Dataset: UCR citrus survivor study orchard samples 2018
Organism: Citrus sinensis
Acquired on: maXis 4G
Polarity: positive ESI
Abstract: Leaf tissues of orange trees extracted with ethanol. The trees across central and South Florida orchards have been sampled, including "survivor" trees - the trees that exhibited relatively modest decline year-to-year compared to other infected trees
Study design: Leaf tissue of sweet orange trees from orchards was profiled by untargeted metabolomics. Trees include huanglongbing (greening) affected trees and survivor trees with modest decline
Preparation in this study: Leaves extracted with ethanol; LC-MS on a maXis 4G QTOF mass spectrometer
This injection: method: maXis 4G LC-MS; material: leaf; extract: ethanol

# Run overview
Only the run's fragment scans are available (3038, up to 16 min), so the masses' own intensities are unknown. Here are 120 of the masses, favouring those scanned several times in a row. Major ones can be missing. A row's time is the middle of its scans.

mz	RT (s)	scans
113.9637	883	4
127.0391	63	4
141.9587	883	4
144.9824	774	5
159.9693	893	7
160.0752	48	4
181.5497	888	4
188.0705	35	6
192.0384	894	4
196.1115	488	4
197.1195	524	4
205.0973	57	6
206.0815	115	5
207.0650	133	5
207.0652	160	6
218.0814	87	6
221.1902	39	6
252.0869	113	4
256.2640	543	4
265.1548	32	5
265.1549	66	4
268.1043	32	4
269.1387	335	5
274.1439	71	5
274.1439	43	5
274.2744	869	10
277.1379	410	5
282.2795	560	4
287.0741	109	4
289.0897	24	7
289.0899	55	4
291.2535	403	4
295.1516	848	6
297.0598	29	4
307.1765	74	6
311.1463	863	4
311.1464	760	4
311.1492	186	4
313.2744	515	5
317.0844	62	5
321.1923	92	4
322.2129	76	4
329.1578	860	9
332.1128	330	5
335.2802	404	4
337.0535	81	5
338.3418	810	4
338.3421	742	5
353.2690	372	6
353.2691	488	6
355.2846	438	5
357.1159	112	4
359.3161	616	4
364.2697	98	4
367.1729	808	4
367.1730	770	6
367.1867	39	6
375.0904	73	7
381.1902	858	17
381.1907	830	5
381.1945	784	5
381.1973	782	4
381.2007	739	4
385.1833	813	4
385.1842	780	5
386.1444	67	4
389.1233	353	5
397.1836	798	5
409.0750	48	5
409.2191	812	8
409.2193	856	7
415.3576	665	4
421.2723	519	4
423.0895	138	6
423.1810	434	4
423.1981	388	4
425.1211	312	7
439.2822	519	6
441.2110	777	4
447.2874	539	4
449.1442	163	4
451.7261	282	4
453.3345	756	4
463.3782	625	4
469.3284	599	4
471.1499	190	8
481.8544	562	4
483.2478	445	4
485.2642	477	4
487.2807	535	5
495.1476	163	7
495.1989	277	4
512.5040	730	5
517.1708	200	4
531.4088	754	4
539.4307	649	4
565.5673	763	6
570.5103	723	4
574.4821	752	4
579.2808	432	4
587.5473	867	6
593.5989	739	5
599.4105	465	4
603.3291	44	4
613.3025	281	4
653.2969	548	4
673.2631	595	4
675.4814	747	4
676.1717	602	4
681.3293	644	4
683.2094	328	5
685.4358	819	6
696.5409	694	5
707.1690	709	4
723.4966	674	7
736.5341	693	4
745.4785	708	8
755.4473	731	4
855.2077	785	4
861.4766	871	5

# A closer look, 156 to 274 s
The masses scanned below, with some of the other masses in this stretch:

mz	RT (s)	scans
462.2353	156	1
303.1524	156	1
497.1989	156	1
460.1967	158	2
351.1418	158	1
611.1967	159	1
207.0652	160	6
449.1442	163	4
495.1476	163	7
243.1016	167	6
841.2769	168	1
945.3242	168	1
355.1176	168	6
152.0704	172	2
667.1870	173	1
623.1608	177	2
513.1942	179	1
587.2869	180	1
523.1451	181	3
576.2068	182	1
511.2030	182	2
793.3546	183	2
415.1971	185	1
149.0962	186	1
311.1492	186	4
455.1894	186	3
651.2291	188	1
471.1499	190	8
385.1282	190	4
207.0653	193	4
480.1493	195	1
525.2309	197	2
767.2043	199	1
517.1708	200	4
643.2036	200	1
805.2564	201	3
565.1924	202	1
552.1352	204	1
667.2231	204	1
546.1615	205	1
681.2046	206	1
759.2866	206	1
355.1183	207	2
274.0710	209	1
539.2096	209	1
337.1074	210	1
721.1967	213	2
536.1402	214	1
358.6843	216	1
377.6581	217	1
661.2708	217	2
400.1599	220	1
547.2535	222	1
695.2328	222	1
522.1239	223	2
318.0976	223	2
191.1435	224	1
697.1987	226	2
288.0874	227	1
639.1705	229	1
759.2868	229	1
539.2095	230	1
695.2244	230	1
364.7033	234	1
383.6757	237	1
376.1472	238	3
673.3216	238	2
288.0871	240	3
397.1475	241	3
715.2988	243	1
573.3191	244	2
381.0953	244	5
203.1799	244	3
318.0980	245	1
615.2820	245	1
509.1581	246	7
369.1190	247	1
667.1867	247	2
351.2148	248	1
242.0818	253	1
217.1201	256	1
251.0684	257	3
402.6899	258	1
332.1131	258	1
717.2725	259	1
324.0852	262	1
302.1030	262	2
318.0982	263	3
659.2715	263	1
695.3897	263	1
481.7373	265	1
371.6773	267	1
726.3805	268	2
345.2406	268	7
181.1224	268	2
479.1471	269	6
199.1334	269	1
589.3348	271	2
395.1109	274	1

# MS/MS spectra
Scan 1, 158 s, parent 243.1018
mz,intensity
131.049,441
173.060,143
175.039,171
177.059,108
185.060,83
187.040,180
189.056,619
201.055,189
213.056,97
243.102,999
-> Losses from the precursor: C3H6 to 201.055, C4H8 to 187.040, C5H8 to 175.039. Composition C15H15O3+; not identified further.

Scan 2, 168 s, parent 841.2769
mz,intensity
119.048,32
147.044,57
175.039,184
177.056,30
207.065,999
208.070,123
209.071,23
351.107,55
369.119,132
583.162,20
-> Fragment formulas: 369.119 C17H21O9+, 351.107 C17H19O8+, 207.065 C11H11O4+, 175.039 C10H7O3+, 147.044 C9H7O2+. Composition C38H49O21+; not identified further.

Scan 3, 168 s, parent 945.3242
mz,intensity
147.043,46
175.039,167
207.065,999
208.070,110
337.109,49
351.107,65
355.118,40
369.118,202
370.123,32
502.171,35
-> Fragment formulas: 369.118 C17H21O9+, 207.065 C11H11O4+, 175.039 C10H7O3+. C42H57O24+; most likely C42H56O24 as [M+H]+. No structure assigned.

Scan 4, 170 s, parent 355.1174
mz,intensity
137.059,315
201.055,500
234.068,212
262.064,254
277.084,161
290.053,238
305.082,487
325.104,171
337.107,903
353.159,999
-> Losses from the precursor: H2O to 337.107. Composition C20H19O6+; not identified further.

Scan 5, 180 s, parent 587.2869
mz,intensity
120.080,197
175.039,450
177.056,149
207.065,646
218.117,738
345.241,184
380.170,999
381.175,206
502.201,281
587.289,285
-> C33H39N4O6+; most likely C33H38N4O6 as [M+H]+. No structure assigned. This scan alone may not settle the call.

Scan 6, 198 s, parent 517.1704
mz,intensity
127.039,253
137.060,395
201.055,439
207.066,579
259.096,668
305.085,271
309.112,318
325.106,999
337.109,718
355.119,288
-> Losses from the precursor: C6H10O5 to 355.119. Ion formula probably C26H29O11+.

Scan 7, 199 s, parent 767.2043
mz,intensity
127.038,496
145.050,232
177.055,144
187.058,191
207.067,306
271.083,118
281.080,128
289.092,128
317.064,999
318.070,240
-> Peaks explained: 317.064 C16H13O7+, 127.038 C6H7O3+. C34H39O20+; most likely C34H38O20 as [M+H]+. No structure assigned.
Structure candidates for C34H38O20 [M+H]+, most likely first:
- 11% COc1cc(-c2oc3cc(O)cc(O)c3c(=O)c2OC2OC(COC(=O)CC(C)(O)CC(=O)O)C(O)C(O)C2OC2OC(C)C(=O)C(O)C2O)ccc1O (in silico)
- 89% not listed

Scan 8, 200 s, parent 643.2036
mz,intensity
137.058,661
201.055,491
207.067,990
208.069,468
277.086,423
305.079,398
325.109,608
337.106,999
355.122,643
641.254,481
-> Composition C32H35O14+; not identified further. This scan alone may not settle the call.

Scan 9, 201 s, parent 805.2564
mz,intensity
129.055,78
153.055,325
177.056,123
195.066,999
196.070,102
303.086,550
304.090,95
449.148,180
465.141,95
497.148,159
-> Low-mass fragments fit 153.055 C8H9O3+, 129.055 C6H9O3+.

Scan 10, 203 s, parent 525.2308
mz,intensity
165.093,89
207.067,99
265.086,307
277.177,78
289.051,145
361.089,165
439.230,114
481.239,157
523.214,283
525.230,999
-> Losses from the precursor: CO2 to 481.239, C3H2O3 to 439.230. Ion formula probably C24H38NaO11+. This scan alone may not settle the call.

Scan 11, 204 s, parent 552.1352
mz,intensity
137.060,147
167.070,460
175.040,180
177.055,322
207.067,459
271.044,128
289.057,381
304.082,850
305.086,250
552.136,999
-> Ion formula probably C24H26NO14+. This scan alone may not settle the call.

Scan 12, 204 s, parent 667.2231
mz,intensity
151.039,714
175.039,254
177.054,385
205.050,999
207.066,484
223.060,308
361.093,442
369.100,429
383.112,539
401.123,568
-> Fragment formulas: 401.123 C21H21O8+, 383.112 C21H19O7+, 205.050 C11H9O4+, 151.039 C8H7O3+. C31H39O16+; most likely C31H38O16 as [M+H]+. No structure assigned.

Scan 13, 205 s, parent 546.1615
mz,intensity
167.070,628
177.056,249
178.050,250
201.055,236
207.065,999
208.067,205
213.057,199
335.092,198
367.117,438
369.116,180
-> C26H28NO12+; most likely C26H27NO12 as [M+H]+. No structure assigned. This scan alone may not settle the call.

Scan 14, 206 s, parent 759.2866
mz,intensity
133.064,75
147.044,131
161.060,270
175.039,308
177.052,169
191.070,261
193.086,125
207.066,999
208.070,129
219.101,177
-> Unassigned.

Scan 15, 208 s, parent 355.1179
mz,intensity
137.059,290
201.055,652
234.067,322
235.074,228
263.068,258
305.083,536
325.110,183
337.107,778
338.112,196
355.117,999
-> Composition C20H19O6+; not identified further. May be an in-source fragment.

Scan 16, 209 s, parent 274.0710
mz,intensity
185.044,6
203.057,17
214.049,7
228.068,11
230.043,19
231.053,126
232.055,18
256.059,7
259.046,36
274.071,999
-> C14H12NO5+; most likely C14H11NO5 as [M+H]+. No structure assigned.

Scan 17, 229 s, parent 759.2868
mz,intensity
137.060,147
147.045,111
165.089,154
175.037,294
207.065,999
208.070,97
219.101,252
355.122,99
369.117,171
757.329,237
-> Fragments: 219.101 C13H15O3+, 207.065 C11H11O4+. C38H47O16+; most likely C38H46O16 as [M+H]+. No structure assigned. Class: Lignan glycosides.
Structure candidates for C38H46O16 [M+H]+, most likely first:
- 14% COc1cc(CC2COC(c3cc(OC)c(O)c(OC)c3)C2COC2OC(COC(=O)C=Cc3cc(OC)c(O)c(OC)c3)C(O)C(O)C2O)ccc1O (in silico)
- 86% not listed

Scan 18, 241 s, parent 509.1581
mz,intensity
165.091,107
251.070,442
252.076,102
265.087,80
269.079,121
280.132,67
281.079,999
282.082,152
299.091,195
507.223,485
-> Low-mass fragments fit 165.091 C10H13O2+.

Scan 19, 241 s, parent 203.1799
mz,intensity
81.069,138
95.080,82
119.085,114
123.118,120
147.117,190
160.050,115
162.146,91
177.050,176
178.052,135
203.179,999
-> Losses from the precursor: C4H8 to 147.117. Composition C15H23+; not identified further. This scan alone may not settle the call.

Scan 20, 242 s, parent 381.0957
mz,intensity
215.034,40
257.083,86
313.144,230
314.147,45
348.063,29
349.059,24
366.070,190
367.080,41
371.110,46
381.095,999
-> Composition C19H18NaO7+; not identified further. This scan alone may not settle the call.

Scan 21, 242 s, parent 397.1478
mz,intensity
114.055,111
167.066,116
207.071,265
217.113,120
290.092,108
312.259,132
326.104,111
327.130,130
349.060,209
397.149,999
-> Low-mass fragments fit 114.055 C5H8NO2+.

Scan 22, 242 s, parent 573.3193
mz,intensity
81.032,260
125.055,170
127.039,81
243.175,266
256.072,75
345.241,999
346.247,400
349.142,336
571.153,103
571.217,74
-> Ion formula probably C34H46NaO6+.

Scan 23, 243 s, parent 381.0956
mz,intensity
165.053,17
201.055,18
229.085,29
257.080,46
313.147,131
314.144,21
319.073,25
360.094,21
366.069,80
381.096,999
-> Composition C19H18NaO7+; not identified further. This scan alone may not settle the call.

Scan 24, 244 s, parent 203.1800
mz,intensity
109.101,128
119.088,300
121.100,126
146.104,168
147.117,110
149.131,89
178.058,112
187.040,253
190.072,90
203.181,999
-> Losses from the precursor: C4H8 to 147.117. Low-mass fragments fit 147.117 C11H15+, 109.101 C8H13+.

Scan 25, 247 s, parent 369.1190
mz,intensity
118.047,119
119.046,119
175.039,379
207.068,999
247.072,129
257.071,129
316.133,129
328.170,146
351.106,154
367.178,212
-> Composition C17H21O9+; not identified further. This scan alone may not settle the call. Much of the strong signal is not assigned to this ion.

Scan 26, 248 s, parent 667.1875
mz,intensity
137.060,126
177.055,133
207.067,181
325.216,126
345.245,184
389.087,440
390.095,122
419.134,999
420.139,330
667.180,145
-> C30H35O17+; most likely C30H34O17 as [M+H]+. No structure assigned. This scan alone may not settle the call.

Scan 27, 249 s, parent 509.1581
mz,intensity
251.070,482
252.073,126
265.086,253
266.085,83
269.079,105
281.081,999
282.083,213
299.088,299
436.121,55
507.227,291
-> Likely metal adduct ion.

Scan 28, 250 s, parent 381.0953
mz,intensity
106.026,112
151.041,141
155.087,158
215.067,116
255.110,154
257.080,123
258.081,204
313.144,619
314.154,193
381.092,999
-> Ion formula probably C19H18NaO7+. This scan alone may not settle the call. Much of the strong signal is not assigned to this ion.

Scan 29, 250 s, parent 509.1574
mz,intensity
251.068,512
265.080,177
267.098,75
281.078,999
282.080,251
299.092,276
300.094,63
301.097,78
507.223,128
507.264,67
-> Likely metal adduct ion.

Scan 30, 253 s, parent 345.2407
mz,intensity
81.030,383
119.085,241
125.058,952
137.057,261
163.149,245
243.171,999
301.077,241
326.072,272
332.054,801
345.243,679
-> Unknown.

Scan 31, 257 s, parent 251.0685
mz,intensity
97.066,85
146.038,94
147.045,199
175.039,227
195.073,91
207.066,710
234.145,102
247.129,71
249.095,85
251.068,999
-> Composition C14H12NaO3+; not identified further. Another ion of the same compound would help confirm this.

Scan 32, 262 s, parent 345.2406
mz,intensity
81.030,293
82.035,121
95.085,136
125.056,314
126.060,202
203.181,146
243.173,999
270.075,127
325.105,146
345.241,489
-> Ion formula probably C20H34NaO3+.

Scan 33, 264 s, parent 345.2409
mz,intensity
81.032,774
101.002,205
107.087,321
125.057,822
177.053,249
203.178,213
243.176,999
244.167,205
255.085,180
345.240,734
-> No confident match or formula.

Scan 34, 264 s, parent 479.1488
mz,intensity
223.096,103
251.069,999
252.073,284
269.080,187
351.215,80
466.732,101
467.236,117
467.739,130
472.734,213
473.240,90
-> Composition C28H24NaO6+; not identified further. This scan alone may not settle the call.

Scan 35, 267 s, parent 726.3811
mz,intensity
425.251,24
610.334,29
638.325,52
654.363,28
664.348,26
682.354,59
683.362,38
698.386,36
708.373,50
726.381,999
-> Losses from the precursor: CO to 698.386. C34H53N7NaO9+; most likely C34H53N7O9 as [M+Na]+. No structure assigned.

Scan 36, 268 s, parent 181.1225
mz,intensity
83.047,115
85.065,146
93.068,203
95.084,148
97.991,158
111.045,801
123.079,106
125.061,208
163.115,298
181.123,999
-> Composition C11H17O2+; not identified further.

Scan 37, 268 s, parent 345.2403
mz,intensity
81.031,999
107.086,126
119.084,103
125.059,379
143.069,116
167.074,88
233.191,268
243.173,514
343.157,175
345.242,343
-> Ion formula probably C20H34NaO3+.

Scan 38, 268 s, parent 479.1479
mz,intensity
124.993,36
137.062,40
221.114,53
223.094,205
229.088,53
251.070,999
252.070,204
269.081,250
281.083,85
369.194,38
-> Composition C28H24NaO6+; not identified further. This scan alone may not settle the call.

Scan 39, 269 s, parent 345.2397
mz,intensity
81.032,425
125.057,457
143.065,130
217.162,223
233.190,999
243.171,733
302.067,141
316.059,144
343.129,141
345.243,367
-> Not annotated.

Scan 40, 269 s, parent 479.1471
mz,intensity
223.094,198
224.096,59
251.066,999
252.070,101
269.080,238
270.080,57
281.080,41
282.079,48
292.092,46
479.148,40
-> Ion formula probably C28H24NaO6+. This scan alone may not settle the call.

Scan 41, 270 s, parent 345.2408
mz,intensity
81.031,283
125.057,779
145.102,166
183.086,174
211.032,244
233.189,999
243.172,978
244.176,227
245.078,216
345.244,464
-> Ion formula probably C20H34NaO3+. This scan alone may not settle the call.

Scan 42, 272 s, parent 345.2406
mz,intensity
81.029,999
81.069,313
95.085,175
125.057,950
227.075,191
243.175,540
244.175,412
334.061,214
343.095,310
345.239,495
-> Fragments: 243.175 C17H23O+, 125.057 C5H10NaO2+, 95.085 C7H11+, 81.069 C6H9+. Ion formula probably C20H34NaO3+. Much of the strong signal is not assigned to this ion.

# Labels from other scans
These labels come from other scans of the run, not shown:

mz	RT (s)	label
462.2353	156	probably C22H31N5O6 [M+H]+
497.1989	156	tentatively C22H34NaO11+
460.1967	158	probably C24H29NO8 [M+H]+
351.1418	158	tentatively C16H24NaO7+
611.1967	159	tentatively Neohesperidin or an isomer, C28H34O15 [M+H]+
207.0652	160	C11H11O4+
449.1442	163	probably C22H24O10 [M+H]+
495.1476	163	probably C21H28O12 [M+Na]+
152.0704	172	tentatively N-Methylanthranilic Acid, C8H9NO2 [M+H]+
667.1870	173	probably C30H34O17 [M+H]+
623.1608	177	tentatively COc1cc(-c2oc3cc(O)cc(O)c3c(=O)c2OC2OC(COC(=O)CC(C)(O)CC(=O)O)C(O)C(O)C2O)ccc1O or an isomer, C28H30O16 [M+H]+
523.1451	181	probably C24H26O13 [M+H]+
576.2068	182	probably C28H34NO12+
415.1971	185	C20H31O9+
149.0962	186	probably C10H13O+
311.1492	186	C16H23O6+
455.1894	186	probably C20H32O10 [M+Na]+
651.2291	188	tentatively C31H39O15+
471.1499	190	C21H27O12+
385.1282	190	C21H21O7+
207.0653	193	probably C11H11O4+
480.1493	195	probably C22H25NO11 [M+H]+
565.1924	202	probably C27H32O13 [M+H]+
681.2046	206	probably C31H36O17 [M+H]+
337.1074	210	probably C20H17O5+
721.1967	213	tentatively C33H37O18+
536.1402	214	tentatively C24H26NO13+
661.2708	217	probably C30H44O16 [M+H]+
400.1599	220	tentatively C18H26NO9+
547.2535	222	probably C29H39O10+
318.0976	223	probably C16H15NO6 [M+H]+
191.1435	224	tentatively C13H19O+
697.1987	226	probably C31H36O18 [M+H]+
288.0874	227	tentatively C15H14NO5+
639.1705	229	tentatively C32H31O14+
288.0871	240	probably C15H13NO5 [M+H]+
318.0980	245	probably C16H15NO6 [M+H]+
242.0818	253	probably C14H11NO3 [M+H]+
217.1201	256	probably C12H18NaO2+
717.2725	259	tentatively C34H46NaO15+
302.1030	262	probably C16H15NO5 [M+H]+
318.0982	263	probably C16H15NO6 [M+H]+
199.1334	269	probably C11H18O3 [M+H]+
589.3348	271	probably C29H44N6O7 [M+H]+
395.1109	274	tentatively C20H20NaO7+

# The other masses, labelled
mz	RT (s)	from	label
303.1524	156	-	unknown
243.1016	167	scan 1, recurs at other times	C15H15O3+ (perhaps background, or a peak's tail)
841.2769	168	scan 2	C38H49O21+
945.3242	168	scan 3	probably C42H56O24 [M+H]+
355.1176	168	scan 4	probably C20H19O6+
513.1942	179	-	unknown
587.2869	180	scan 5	probably C33H38N4O6 [M+H]+
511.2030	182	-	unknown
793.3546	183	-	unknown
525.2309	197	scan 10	tentatively C24H38NaO11+
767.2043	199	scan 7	probably C34H38O20 [M+H]+
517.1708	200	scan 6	tentatively C26H29O11+
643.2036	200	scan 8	probably C32H35O14+
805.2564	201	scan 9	unknown
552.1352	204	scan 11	tentatively C24H26NO14+
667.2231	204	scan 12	probably C31H38O16 [M+H]+
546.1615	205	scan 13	probably C26H27NO12 [M+H]+
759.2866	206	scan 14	unknown
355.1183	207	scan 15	C20H19O6+
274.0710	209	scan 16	probably C14H11NO5 [M+H]+
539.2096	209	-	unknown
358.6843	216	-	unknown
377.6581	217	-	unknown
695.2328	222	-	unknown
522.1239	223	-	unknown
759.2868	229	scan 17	probably C38H46O16 [M+H]+
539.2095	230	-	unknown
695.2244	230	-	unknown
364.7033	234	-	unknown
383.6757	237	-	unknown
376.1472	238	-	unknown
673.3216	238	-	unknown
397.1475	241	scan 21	unknown
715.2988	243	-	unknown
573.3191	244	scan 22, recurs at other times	tentatively C34H46NaO6+ (perhaps background, or a peak's tail)
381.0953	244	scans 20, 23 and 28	probably C19H18NaO7+
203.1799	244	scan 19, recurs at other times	probably C15H23+ (perhaps background, or a peak's tail)
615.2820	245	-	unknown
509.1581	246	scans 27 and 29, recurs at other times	probably a metal adduct ion (perhaps background, or a peak's tail)
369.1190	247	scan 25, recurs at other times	probably C17H21O9+ (the spectrum may be mixed) (perhaps background, or a peak's tail)
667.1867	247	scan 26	probably C30H34O17 [M+H]+
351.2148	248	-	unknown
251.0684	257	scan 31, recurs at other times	probably C14H12NaO3+ (perhaps background, or a peak's tail)
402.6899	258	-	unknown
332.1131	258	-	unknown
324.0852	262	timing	probably [M+Na]+ of the molecule that gives 302.1030 (C16H15NO5)
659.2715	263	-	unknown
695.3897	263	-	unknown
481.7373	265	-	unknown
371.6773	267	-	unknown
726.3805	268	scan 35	probably C34H53N7O9 [M+Na]+
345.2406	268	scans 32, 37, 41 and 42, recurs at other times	tentatively C20H34NaO3+ (perhaps background, or a peak's tail)
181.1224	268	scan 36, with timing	probably [M+H-H2O]+ of the molecule that gives 199.1334 (C11H18O3)
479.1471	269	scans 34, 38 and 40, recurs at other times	probably C28H24NaO6+ (perhaps background, or a peak's tail)

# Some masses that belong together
- At 262 s, 2 masses probably come from one molecule, C16H15NO5: 302.1030 [M+H]+ and 324.0852 [M+Na]+.
- At 269 s, 2 masses probably come from one molecule, C11H18O3: 199.1334 [M+H]+ and 181.1224 [M+H-H2O]+.